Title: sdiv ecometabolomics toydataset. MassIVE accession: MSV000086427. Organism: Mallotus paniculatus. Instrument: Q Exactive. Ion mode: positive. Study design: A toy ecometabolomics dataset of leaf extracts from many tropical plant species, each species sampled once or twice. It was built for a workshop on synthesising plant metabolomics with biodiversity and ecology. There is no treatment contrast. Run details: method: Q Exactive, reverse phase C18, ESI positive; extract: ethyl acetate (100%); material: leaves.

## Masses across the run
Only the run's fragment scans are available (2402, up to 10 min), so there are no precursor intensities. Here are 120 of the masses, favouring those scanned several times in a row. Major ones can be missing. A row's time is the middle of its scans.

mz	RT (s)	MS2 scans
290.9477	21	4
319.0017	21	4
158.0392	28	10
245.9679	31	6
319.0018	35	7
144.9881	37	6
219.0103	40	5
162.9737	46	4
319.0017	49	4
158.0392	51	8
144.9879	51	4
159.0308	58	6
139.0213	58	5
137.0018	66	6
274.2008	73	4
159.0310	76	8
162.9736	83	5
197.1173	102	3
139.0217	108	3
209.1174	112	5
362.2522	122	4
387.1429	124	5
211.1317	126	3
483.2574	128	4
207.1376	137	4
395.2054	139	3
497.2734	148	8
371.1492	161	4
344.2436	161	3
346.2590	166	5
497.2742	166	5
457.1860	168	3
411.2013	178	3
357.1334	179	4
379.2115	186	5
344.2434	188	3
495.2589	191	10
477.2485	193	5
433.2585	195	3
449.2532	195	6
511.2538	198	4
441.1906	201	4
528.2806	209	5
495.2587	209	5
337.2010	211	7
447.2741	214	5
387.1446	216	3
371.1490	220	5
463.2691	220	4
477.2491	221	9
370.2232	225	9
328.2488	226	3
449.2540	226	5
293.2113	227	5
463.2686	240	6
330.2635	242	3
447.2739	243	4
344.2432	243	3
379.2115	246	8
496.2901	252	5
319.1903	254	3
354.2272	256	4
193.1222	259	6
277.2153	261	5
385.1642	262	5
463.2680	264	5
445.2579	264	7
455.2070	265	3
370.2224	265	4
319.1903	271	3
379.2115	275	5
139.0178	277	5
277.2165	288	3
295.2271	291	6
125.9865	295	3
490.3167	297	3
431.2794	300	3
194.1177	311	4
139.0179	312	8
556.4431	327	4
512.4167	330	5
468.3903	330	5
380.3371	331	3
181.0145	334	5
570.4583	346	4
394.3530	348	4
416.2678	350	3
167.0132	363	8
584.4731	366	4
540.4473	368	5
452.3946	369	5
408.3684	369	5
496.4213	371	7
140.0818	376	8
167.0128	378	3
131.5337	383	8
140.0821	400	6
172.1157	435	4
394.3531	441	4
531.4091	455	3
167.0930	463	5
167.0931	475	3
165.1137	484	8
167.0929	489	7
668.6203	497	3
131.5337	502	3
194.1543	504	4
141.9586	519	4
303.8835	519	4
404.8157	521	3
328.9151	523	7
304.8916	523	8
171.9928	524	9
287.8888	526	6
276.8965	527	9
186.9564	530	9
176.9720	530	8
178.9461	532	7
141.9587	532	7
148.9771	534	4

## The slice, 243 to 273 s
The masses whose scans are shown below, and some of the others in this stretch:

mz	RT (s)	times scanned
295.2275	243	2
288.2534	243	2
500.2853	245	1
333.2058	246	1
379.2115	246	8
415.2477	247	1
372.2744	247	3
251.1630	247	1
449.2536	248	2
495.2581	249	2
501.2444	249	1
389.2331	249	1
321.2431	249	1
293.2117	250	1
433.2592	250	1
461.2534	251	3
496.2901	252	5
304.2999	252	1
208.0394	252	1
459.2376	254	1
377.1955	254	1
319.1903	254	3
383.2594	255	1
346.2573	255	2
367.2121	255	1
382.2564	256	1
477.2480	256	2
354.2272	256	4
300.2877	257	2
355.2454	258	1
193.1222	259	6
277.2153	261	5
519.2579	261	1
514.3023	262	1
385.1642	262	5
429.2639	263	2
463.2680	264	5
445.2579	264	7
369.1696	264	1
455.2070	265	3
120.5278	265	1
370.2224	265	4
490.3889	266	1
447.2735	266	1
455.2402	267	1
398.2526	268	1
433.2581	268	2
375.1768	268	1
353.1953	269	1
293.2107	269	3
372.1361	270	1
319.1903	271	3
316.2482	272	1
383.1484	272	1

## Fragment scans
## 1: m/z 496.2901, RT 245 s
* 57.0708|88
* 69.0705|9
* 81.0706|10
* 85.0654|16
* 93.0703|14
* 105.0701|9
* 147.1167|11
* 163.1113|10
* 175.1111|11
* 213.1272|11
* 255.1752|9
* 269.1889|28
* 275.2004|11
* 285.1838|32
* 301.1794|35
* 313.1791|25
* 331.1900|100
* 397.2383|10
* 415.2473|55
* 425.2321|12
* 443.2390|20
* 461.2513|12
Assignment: Ion C26H42NO8+, likely [M+NH4]+ of C26H38O8; structure open. A better scan would help confirm this. Confidence 0.90.
Peak assignments: m/z 57.0708 C4H9+; m/z 69.0705 C5H9+; m/z 81.0706 C6H9+; m/z 85.0654 C5H9O+; m/z 93.0703 C7H9+; m/z 105.0701 C8H9+; m/z 147.1167 C11H15+; m/z 163.1113 C11H15O+; m/z 213.1272 C15H17O+; m/z 255.1752 C18H23O+; m/z 275.2004 C18H27O2+; m/z 301.1794 C19H25O3+; m/z 331.1900 C20H27O4+; m/z 397.2383 C25H33O4+; m/z 415.2473 C25H35O5+; m/z 425.2321 C26H33O5+

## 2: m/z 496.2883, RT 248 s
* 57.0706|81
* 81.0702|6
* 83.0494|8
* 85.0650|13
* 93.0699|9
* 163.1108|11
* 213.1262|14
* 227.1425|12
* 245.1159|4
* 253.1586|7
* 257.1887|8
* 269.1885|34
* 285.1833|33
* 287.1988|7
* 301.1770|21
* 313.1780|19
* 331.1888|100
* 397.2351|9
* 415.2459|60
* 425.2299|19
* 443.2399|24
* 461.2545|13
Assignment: Composition C26H42NO8+; not identified further. A better scan would help confirm this.

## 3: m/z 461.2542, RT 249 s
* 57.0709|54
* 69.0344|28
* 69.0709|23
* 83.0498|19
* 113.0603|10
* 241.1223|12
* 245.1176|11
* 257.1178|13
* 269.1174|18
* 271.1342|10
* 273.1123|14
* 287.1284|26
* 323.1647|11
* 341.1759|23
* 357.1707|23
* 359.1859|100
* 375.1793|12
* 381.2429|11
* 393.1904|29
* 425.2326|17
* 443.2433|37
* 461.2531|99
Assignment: Composition C26H37O7+; not identified further. Confidence 0.99.
Peak assignments: m/z 57.0709 C4H9+; m/z 69.0344 C4H5O+; m/z 69.0709 C5H9+; m/z 83.0498 C5H7O+; m/z 113.0603 C6H9O2+; m/z 241.1223 C16H17O2+; m/z 245.1176 C15H17O3+; m/z 257.1178 C16H17O3+; m/z 269.1174 C17H17O3+; m/z 271.1342 C17H19O3+; m/z 273.1123 C16H17O4+; m/z 287.1284 C17H19O4+; m/z 341.1759 C21H25O4+; m/z 357.1707 C21H25O5+; m/z 359.1859 C21H27O5+; m/z 375.1793 C21H27O6+; m/z 381.2429 C25H33O3+; m/z 393.1904 C21H29O7+; m/z 425.2326 C26H33O5+; m/z 443.2433 C26H35O6+; m/z 461.2531 precursor

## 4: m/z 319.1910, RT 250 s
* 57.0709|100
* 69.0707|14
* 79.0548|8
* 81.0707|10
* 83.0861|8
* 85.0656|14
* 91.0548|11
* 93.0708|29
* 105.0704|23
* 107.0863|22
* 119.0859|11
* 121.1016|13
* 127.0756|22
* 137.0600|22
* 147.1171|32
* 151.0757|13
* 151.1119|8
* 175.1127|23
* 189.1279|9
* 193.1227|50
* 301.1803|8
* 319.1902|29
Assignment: Ion C19H27O4+, likely [M+H]+ of C19H26O4; structure open. Confidence 0.81.
Peak assignments: m/z 57.0709 C4H9+; m/z 69.0707 C5H9+; m/z 79.0548 C6H7+; m/z 81.0707 C6H9+; m/z 83.0861 C6H11+; m/z 85.0656 C5H9O+; m/z 91.0548 C7H7+; m/z 93.0708 C7H9+; m/z 105.0704 C8H9+; m/z 107.0863 C8H11+; m/z 119.0859 C9H11+; m/z 121.1016 C9H13+; m/z 127.0756 C7H11O2+; m/z 137.0600 C8H9O2+; m/z 147.1171 C11H15+; m/z 151.0757 C9H11O2+; m/z 151.1119 C10H15O+; m/z 175.1127 C12H15O+; m/z 189.1279 C13H17O+; m/z 193.1227 C12H17O2+; m/z 301.1803 C19H25O3+; m/z 319.1902 precursor

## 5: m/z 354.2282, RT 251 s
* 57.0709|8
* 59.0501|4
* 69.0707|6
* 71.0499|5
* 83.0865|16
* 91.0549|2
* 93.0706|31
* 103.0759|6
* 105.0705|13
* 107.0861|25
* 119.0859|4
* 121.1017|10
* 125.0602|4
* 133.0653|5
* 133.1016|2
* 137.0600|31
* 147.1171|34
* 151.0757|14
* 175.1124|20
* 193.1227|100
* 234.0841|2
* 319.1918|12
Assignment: Ion C19H32NO5+, likely [M+NH4]+ of C19H28O5; structure open. Confidence 0.99.
Peak assignments: m/z 57.0709 C4H9+; m/z 69.0707 C5H9+; m/z 71.0499 C4H7O+; m/z 83.0865 C6H11+; m/z 93.0706 C7H9+; m/z 103.0759 C5H11O2+; m/z 105.0705 C8H9+; m/z 107.0861 C8H11+; m/z 119.0859 C9H11+; m/z 121.1017 C9H13+; m/z 133.0653 C9H9O+; m/z 137.0600 C8H9O2+; m/z 147.1171 C11H15+; m/z 151.0757 C9H11O2+; m/z 175.1124 C12H15O+; m/z 193.1227 C12H17O2+; m/z 319.1918 C19H27O4+

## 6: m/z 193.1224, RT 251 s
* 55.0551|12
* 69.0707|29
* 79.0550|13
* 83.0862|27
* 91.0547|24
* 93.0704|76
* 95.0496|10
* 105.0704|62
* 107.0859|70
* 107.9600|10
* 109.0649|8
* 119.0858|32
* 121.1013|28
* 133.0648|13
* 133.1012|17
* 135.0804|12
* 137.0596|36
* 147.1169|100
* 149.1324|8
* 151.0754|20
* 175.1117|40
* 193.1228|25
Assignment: Composition C12H17O2+; not identified further. Confidence 0.92.
Peak assignments: m/z 55.0551 C4H7+; m/z 69.0707 C5H9+; m/z 79.0550 C6H7+; m/z 83.0862 C6H11+; m/z 91.0547 C7H7+; m/z 93.0704 C7H9+; m/z 95.0496 C6H7O+; m/z 105.0704 C8H9+; m/z 107.0859 C8H11+; m/z 109.0649 C7H9O+; m/z 119.0858 C9H11+; m/z 121.1013 C9H13+; m/z 133.0648 C9H9O+; m/z 133.1012 C10H13+; m/z 135.0804 C9H11O+; m/z 137.0596 C8H9O2+; m/z 147.1169 C11H15+; m/z 149.1324 C11H17+; m/z 151.0754 C9H11O2+; m/z 175.1117 C12H15O+; m/z 193.1228 precursor

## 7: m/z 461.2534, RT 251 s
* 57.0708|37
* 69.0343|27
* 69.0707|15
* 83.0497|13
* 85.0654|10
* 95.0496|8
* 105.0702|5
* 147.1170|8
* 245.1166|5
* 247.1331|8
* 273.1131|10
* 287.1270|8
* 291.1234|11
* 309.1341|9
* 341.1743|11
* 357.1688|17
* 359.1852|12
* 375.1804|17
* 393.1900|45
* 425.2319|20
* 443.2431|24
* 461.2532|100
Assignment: Composition C26H37O7+; not identified further. Confidence 0.99.
Peak assignments: m/z 57.0708 C4H9+; m/z 69.0343 C4H5O+; m/z 69.0707 C5H9+; m/z 83.0497 C5H7O+; m/z 85.0654 C5H9O+; m/z 95.0496 C6H7O+; m/z 105.0702 C8H9+; m/z 147.1170 C11H15+; m/z 245.1166 C15H17O3+; m/z 247.1331 C15H19O3+; m/z 273.1131 C16H17O4+; m/z 287.1270 C17H19O4+; m/z 291.1234 C16H19O5+; m/z 309.1341 C16H21O6+; m/z 341.1743 C21H25O4+; m/z 357.1688 C21H25O5+; m/z 359.1852 C21H27O5+; m/z 375.1804 C21H27O6+; m/z 393.1900 C21H29O7+; m/z 425.2319 C26H33O5+; m/z 443.2431 C26H35O6+; m/z 461.2532 precursor

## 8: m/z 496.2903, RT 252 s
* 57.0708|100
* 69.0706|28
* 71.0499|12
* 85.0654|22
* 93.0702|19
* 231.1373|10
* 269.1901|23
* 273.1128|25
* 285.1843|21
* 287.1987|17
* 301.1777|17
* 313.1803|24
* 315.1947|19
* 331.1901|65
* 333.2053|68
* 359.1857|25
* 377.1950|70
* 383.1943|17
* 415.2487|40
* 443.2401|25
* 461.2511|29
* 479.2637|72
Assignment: Ion C26H42NO8+, likely [M+NH4]+ of C26H38O8; structure open. Confidence 0.97.
Peak assignments: m/z 57.0708 C4H9+; m/z 69.0706 C5H9+; m/z 71.0499 C4H7O+; m/z 85.0654 C5H9O+; m/z 93.0702 C7H9+; m/z 231.1373 C15H19O2+; m/z 269.1901 C19H25O+; m/z 285.1843 C19H25O2+; m/z 315.1947 C20H27O3+; m/z 331.1901 C20H27O4+; m/z 333.2053 C20H29O4+; m/z 377.1950 C21H29O6+; m/z 383.1943 C19H29NO7+•; m/z 415.2487 C25H35O5+; m/z 479.2637 C26H39O8+

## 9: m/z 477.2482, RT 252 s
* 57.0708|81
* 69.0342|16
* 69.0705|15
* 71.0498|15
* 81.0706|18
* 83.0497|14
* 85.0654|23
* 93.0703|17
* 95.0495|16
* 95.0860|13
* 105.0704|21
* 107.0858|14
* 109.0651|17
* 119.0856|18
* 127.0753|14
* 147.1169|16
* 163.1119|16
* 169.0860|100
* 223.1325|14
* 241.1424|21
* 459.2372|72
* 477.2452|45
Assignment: Composition C26H37O8+; not identified further. Confidence 0.93.
Peak assignments: m/z 57.0708 C4H9+; m/z 69.0342 C4H5O+; m/z 69.0705 C5H9+; m/z 71.0498 C4H7O+; m/z 81.0706 C6H9+; m/z 83.0497 C5H7O+; m/z 85.0654 C5H9O+; m/z 93.0703 C7H9+; m/z 95.0495 C6H7O+; m/z 95.0860 C7H11+; m/z 105.0704 C8H9+; m/z 107.0858 C8H11+; m/z 109.0651 C7H9O+; m/z 119.0856 C9H11+; m/z 127.0753 C7H11O2+; m/z 147.1169 C11H15+; m/z 163.1119 C11H15O+; m/z 169.0860 C9H13O3+; m/z 223.1325 C13H19O3+; m/z 459.2372 C26H35O7+; m/z 477.2452 precursor

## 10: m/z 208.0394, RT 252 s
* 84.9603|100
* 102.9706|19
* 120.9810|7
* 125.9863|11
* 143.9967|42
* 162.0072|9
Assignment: Likely calcium adduct ion: CaC7H10N3O2+. Confidence 0.80.

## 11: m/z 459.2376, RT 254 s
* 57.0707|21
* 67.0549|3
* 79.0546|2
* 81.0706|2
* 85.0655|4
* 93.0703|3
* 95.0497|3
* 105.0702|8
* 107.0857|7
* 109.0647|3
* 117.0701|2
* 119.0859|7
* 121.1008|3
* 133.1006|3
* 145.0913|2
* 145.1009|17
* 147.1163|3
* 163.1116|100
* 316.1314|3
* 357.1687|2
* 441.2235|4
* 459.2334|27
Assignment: Tentative composition C26H35O7+. May be an in-source fragment. Confidence 0.70.
Peak assignments: m/z 57.0707 C4H9+; m/z 105.0702 C8H9+; m/z 107.0857 C8H11+; m/z 119.0859 C9H11+; m/z 145.1009 C11H13+; m/z 163.1116 C11H15O+

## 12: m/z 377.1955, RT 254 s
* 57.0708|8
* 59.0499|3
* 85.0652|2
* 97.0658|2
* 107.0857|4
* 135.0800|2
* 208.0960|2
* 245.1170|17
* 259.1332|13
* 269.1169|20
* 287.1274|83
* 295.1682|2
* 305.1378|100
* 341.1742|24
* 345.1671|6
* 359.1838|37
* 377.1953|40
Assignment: Ion C21H29O6+, likely [M+H]+ of C21H28O6; structure open. Confidence 0.85.
Peak assignments: m/z 57.0708 C4H9+; m/z 245.1170 C15H17O3+; m/z 259.1332 C16H19O3+; m/z 287.1274 C17H19O4+; m/z 305.1378 C17H21O5+; m/z 341.1742 C21H25O4+; m/z 377.1953 precursor
Candidates for C21H28O6 [M+H]+, with the chance of each: 17% CCCc1cc(=O)oc2c3c(cc(OC(C)COC)c12)OC(C)C(C)C3O; 8% CCCc1cc(=O)oc2c(C(O)CCC)c3c(c(O)c12)CC(O)C(C)(C)O3 (in silico); 75% other

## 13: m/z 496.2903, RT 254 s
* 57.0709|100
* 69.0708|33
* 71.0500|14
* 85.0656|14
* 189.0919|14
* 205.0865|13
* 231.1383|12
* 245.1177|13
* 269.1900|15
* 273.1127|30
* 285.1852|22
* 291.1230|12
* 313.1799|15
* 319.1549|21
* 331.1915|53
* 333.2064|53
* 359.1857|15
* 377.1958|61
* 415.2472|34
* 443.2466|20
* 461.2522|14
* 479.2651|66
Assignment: Ion C26H42NO8+, likely [M+NH4]+ of C26H38O8; structure open. Confidence 0.97.
Peak assignments: m/z 57.0709 C4H9+; m/z 69.0708 C5H9+; m/z 71.0500 C4H7O+; m/z 85.0656 C5H9O+; m/z 189.0919 C12H13O2+; m/z 205.0865 C12H13O3+; m/z 231.1383 C15H19O2+; m/z 245.1177 C15H17O3+; m/z 269.1900 C19H25O+; m/z 285.1852 C19H25O2+; m/z 291.1230 C16H19O5+; m/z 319.1549 C18H23O5+; m/z 331.1915 C20H27O4+; m/z 333.2064 C20H29O4+; m/z 377.1958 C21H29O6+; m/z 415.2472 C25H35O5+; m/z 443.2466 C26H35O6+; m/z 461.2522 C26H37O7+; m/z 479.2651 C26H39O8+

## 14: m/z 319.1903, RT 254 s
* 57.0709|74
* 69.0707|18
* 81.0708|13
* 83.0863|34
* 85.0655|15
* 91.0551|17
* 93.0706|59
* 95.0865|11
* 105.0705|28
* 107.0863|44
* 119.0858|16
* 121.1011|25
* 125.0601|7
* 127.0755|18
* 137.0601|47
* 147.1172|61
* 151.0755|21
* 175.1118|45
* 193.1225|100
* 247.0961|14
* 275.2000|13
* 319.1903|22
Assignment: Comes out with scan 5, and together they fit one molecule, C19H28O5, as [M+NH4]+ there and [M+H-H2O]+ here. So this ion is probably C19H27O4+.
Peak assignments: m/z 57.0709 C4H9+; m/z 69.0707 C5H9+; m/z 81.0708 C6H9+; m/z 83.0863 C6H11+; m/z 85.0655 C5H9O+; m/z 91.0551 C7H7+; m/z 93.0706 C7H9+; m/z 95.0865 C7H11+; m/z 105.0705 C8H9+; m/z 107.0863 C8H11+; m/z 119.0858 C9H11+; m/z 121.1011 C9H13+; m/z 125.0601 C7H9O2+; m/z 127.0755 C7H11O2+; m/z 137.0601 C8H9O2+; m/z 147.1172 C11H15+; m/z 151.0755 C9H11O2+; m/z 175.1118 C12H15O+; m/z 193.1225 C12H17O2+; m/z 247.0961 C14H15O4+; m/z 275.2000 C18H27O2+; m/z 319.1903 precursor

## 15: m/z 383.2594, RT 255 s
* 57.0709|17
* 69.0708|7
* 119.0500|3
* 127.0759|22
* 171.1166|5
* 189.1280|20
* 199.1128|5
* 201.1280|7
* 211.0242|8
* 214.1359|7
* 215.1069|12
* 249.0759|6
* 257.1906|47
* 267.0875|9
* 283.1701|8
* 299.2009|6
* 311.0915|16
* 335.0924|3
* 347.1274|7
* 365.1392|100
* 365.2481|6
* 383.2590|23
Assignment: By mass alone: 171.1166 C13H15+, 127.0759 C7H11O2+, 69.0708 C5H9+, 57.0709 C4H9+. No formula scored well. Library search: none.

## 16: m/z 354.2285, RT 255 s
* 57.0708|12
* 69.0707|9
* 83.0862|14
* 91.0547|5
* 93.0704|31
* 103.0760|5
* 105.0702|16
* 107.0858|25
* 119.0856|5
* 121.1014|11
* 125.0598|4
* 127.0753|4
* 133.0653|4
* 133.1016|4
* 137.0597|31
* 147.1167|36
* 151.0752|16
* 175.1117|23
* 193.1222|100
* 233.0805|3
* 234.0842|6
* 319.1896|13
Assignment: Ion C19H32NO5+, likely [M+NH4]+ of C19H28O5; structure open. Confidence 0.99.
Peak assignments: m/z 57.0708 C4H9+; m/z 69.0707 C5H9+; m/z 83.0862 C6H11+; m/z 91.0547 C7H7+; m/z 93.0704 C7H9+; m/z 103.0760 C5H11O2+; m/z 105.0702 C8H9+; m/z 107.0858 C8H11+; m/z 119.0856 C9H11+; m/z 121.1014 C9H13+; m/z 125.0598 C7H9O2+; m/z 137.0597 C8H9O2+; m/z 147.1167 C11H15+; m/z 151.0752 C9H11O2+; m/z 175.1117 C12H15O+; m/z 193.1222 C12H17O2+; m/z 319.1896 C19H27O4+

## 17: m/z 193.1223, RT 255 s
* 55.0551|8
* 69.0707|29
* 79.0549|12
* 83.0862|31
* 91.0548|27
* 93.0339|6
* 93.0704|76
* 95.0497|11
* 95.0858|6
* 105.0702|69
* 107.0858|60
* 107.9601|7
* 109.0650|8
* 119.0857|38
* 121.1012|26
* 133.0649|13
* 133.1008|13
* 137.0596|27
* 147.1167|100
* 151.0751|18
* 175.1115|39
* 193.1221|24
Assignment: Composition C12H17O2+; not identified further. Confidence 0.92.
Peak assignments: m/z 55.0551 C4H7+; m/z 69.0707 C5H9+; m/z 79.0549 C6H7+; m/z 83.0862 C6H11+; m/z 91.0548 C7H7+; m/z 93.0339 C6H5O+; m/z 93.0704 C7H9+; m/z 95.0497 C6H7O+; m/z 95.0858 C7H11+; m/z 105.0702 C8H9+; m/z 107.0858 C8H11+; m/z 109.0650 C7H9O+; m/z 119.0857 C9H11+; m/z 121.1012 C9H13+; m/z 133.0649 C9H9O+; m/z 133.1008 C10H13+; m/z 137.0596 C8H9O2+; m/z 147.1167 C11H15+; m/z 151.0751 C9H11O2+; m/z 175.1115 C12H15O+; m/z 193.1221 precursor

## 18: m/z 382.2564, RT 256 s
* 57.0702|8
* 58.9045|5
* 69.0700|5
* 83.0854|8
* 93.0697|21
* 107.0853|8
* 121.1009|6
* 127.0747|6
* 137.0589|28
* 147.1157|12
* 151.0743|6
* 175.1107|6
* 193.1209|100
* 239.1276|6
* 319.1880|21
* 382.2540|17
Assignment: By mass alone: 121.1009 C9H13+, 107.0853 C8H11+, 93.0697 C7H9+, 83.0854 C6H11+, 57.0702 C4H9+. No formula scored well. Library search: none.

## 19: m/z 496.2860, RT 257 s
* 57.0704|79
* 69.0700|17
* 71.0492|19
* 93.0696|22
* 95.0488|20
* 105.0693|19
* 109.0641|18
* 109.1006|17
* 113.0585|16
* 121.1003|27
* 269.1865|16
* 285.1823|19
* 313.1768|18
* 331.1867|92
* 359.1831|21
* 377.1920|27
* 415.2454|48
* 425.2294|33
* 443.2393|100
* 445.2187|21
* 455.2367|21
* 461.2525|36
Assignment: By mass alone: 109.1006 C8H13+, 105.0693 C8H9+, 93.0696 C7H9+, 69.0700 C5H9+, 57.0704 C4H9+. Candidate ion formulas, none certain: C21H42N3O10+ 0.36. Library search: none.

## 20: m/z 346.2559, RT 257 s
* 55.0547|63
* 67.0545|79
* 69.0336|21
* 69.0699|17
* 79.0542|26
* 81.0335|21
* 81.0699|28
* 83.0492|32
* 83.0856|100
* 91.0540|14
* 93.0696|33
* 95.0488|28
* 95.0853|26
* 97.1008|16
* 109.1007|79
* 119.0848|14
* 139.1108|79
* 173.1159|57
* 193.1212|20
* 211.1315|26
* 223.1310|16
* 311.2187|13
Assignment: Ion C18H36NO5+, likely [M+NH4]+ of C18H32O5; structure open. Confidence 0.98.
Peak assignments: m/z 55.0547 C4H7+; m/z 67.0545 C5H7+; m/z 69.0336 C4H5O+; m/z 69.0699 C5H9+; m/z 79.0542 C6H7+; m/z 81.0335 C5H5O+; m/z 81.0699 C6H9+; m/z 83.0492 C5H7O+; m/z 83.0856 C6H11+; m/z 91.0540 C7H7+; m/z 93.0696 C7H9+; m/z 95.0488 C6H7O+; m/z 95.0853 C7H11+; m/z 97.1008 C7H13+; m/z 109.1007 C8H13+

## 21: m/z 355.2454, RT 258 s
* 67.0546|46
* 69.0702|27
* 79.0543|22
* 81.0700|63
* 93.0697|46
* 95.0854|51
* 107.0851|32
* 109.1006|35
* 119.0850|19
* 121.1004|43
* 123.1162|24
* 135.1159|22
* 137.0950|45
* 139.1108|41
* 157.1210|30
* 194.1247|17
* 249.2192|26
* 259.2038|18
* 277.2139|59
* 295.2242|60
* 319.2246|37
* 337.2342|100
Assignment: Neutral losses: H2O to 337.2342, 2 H2O to 319.2246, C2H4O2 to 295.2242. By mass alone: 119.0850 C9H11+, 109.1006 C8H13+, 107.0851 C8H11+, 95.0854 C7H11+, 93.0697 C7H9+, 81.0700 C6H9+, 79.0543 C6H7+, 69.0702 C5H9+, 67.0546 C5H7+. Candidate ion formulas, none certain: C18H36NaO5+ 0.14. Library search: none.

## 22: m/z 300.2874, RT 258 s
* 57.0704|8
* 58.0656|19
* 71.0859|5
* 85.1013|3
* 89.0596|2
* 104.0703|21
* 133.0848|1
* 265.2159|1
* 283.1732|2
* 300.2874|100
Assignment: By mass alone: 104.0703 C4H10NO2+, 89.0596 C4H9O2+, 85.1013 C6H13+, 71.0859 C5H11+, 58.0656 C3H8N+, 57.0704 C4H9+. No formula scored well. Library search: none.

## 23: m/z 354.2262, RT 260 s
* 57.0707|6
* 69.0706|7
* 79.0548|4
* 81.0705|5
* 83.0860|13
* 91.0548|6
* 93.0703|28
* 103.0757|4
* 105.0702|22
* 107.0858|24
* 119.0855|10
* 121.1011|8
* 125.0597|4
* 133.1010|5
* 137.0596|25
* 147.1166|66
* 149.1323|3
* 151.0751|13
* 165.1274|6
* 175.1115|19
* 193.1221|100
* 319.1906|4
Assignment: Ion C19H32NO5+, likely [M+NH4]+ of C19H28O5; structure open. Confidence 0.99.
Peak assignments: m/z 57.0707 C4H9+; m/z 69.0706 C5H9+; m/z 79.0548 C6H7+; m/z 81.0705 C6H9+; m/z 83.0860 C6H11+; m/z 91.0548 C7H7+; m/z 93.0703 C7H9+; m/z 105.0702 C8H9+; m/z 107.0858 C8H11+; m/z 119.0855 C9H11+; m/z 121.1011 C9H13+; m/z 133.1010 C10H13+; m/z 137.0596 C8H9O2+; m/z 147.1166 C11H15+; m/z 151.0751 C9H11O2+; m/z 165.1274 C11H17O+; m/z 175.1115 C12H15O+; m/z 193.1221 C12H17O2+

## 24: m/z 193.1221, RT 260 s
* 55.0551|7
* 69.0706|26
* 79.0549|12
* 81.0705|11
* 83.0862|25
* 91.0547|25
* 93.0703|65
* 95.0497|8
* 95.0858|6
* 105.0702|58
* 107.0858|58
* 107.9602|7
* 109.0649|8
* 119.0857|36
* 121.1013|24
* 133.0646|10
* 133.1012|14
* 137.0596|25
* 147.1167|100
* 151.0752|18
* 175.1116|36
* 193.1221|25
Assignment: Composition C12H17O2+; not identified further. Confidence 0.92.
Peak assignments: m/z 55.0551 C4H7+; m/z 69.0706 C5H9+; m/z 79.0549 C6H7+; m/z 81.0705 C6H9+; m/z 83.0862 C6H11+; m/z 91.0547 C7H7+; m/z 93.0703 C7H9+; m/z 95.0497 C6H7O+; m/z 95.0858 C7H11+; m/z 105.0702 C8H9+; m/z 107.0858 C8H11+; m/z 109.0649 C7H9O+; m/z 119.0857 C9H11+; m/z 121.1013 C9H13+; m/z 133.0646 C9H9O+; m/z 133.1012 C10H13+; m/z 137.0596 C8H9O2+; m/z 147.1167 C11H15+; m/z 151.0752 C9H11O2+; m/z 175.1116 C12H15O+; m/z 193.1221 precursor

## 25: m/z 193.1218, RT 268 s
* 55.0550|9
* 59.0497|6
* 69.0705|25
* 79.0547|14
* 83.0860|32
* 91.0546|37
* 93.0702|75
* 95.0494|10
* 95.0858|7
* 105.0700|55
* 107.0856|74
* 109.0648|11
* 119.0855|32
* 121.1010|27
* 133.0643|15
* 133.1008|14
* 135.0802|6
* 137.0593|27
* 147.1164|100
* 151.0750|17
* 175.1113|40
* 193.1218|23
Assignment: Composition C12H17O2+; not identified further. Confidence 0.92.
Peak assignments: m/z 55.0550 C4H7+; m/z 59.0497 C3H7O+; m/z 69.0705 C5H9+; m/z 79.0547 C6H7+; m/z 83.0860 C6H11+; m/z 91.0546 C7H7+; m/z 93.0702 C7H9+; m/z 95.0494 C6H7O+; m/z 95.0858 C7H11+; m/z 105.0700 C8H9+; m/z 107.0856 C8H11+; m/z 109.0648 C7H9O+; m/z 119.0855 C9H11+; m/z 121.1010 C9H13+; m/z 133.0643 C9H9O+; m/z 133.1008 C10H13+; m/z 135.0802 C9H11O+; m/z 137.0593 C8H9O2+; m/z 147.1164 C11H15+; m/z 151.0750 C9H11O2+; m/z 175.1113 C12H15O+; m/z 193.1218 precursor

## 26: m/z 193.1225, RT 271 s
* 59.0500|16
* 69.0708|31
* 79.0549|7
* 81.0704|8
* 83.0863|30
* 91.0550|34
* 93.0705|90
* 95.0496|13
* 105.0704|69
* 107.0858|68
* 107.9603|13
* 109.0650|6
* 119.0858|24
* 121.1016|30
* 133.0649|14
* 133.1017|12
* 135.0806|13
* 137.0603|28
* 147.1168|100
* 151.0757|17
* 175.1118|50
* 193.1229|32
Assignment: Composition C12H17O2+; not identified further. Confidence 0.92.
Peak assignments: m/z 59.0500 C3H7O+; m/z 69.0708 C5H9+; m/z 79.0549 C6H7+; m/z 81.0704 C6H9+; m/z 83.0863 C6H11+; m/z 91.0550 C7H7+; m/z 93.0705 C7H9+; m/z 95.0496 C6H7O+; m/z 105.0704 C8H9+; m/z 107.0858 C8H11+; m/z 109.0650 C7H9O+; m/z 119.0858 C9H11+; m/z 121.1016 C9H13+; m/z 133.0649 C9H9O+; m/z 133.1017 C10H13+; m/z 135.0806 C9H11O+; m/z 137.0603 C8H9O2+; m/z 147.1168 C11H15+; m/z 151.0757 C9H11O2+; m/z 175.1118 C12H15O+; m/z 193.1229 precursor

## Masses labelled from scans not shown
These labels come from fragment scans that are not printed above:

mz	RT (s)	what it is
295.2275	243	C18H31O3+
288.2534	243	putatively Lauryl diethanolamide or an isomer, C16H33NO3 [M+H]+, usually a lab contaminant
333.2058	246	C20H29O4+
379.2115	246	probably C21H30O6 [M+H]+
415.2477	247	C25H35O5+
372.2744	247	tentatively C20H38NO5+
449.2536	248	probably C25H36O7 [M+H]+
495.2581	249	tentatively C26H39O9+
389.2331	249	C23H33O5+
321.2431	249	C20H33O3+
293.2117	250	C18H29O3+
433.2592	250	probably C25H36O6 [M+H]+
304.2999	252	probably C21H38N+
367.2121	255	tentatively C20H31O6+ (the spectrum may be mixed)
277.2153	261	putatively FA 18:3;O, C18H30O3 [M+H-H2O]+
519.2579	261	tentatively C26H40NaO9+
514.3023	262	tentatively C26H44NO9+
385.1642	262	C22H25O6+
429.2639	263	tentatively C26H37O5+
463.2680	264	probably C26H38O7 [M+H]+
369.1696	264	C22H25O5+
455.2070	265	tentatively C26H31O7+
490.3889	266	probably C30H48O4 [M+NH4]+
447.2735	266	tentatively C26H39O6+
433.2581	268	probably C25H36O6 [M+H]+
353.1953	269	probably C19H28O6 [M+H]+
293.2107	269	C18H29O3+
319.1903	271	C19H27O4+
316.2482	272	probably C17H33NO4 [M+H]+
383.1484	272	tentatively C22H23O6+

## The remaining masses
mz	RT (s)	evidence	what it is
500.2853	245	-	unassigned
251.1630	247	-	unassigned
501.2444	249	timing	probably [M+Na]+ of the molecule that gives 496.2901 (C26H38O8)
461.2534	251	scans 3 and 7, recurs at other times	C26H37O7+ (perhaps background, or a peak's tail)
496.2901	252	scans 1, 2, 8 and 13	probably C26H38O8 [M+NH4]+
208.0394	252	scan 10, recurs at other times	probably a calcium adduct ion (perhaps background, or a peak's tail)
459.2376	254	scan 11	tentatively C26H35O7+
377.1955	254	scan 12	probably C21H28O6 [M+H]+
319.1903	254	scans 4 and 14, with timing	probably [M+H-H2O]+ of the molecule that gives 354.2272 (C19H28O5)
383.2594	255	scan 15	unassigned
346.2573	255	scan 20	probably C18H32O5 [M+NH4]+
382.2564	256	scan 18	unassigned
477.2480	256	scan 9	C26H37O8+
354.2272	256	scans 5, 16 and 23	probably C19H28O5 [M+NH4]+
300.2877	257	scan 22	unassigned
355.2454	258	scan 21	unassigned
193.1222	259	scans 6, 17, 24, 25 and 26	C12H17O2+
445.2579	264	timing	probably [M+H-H2O]+ of the molecule that gives 463.2680 (C26H38O7)
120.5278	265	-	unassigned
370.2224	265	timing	probably [M+NH4]+ of the molecule that gives 353.1953 (C19H28O6)
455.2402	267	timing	probably [M+Na]+ of the molecule that gives 433.2581 (C25H36O6)
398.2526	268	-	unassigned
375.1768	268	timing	probably [M+Na]+ of the molecule that gives 353.1953 (C19H28O6)
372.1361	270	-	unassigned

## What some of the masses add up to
- At 252 s, 2 masses probably come from one molecule, C26H38O8: 496.2901 [M+NH4]+ and 501.2444 [M+Na]+.
- At 256 s, 2 masses probably come from one molecule, C19H28O5: 354.2272 [M+NH4]+ and 319.1903 [M+H-H2O]+.
- At 264 s, 2 masses probably come from one molecule, C26H38O7: 463.2680 [M+H]+ and 445.2579 [M+H-H2O]+.
- At 268 s, 2 masses probably come from one molecule, C25H36O6: 433.2581 [M+H]+ and 455.2402 [M+Na]+.
- At 269 s, 3 masses probably come from one molecule, C19H28O6: 353.1953 [M+H]+, 375.1768 [M+Na]+ and 370.2224 [M+NH4]+.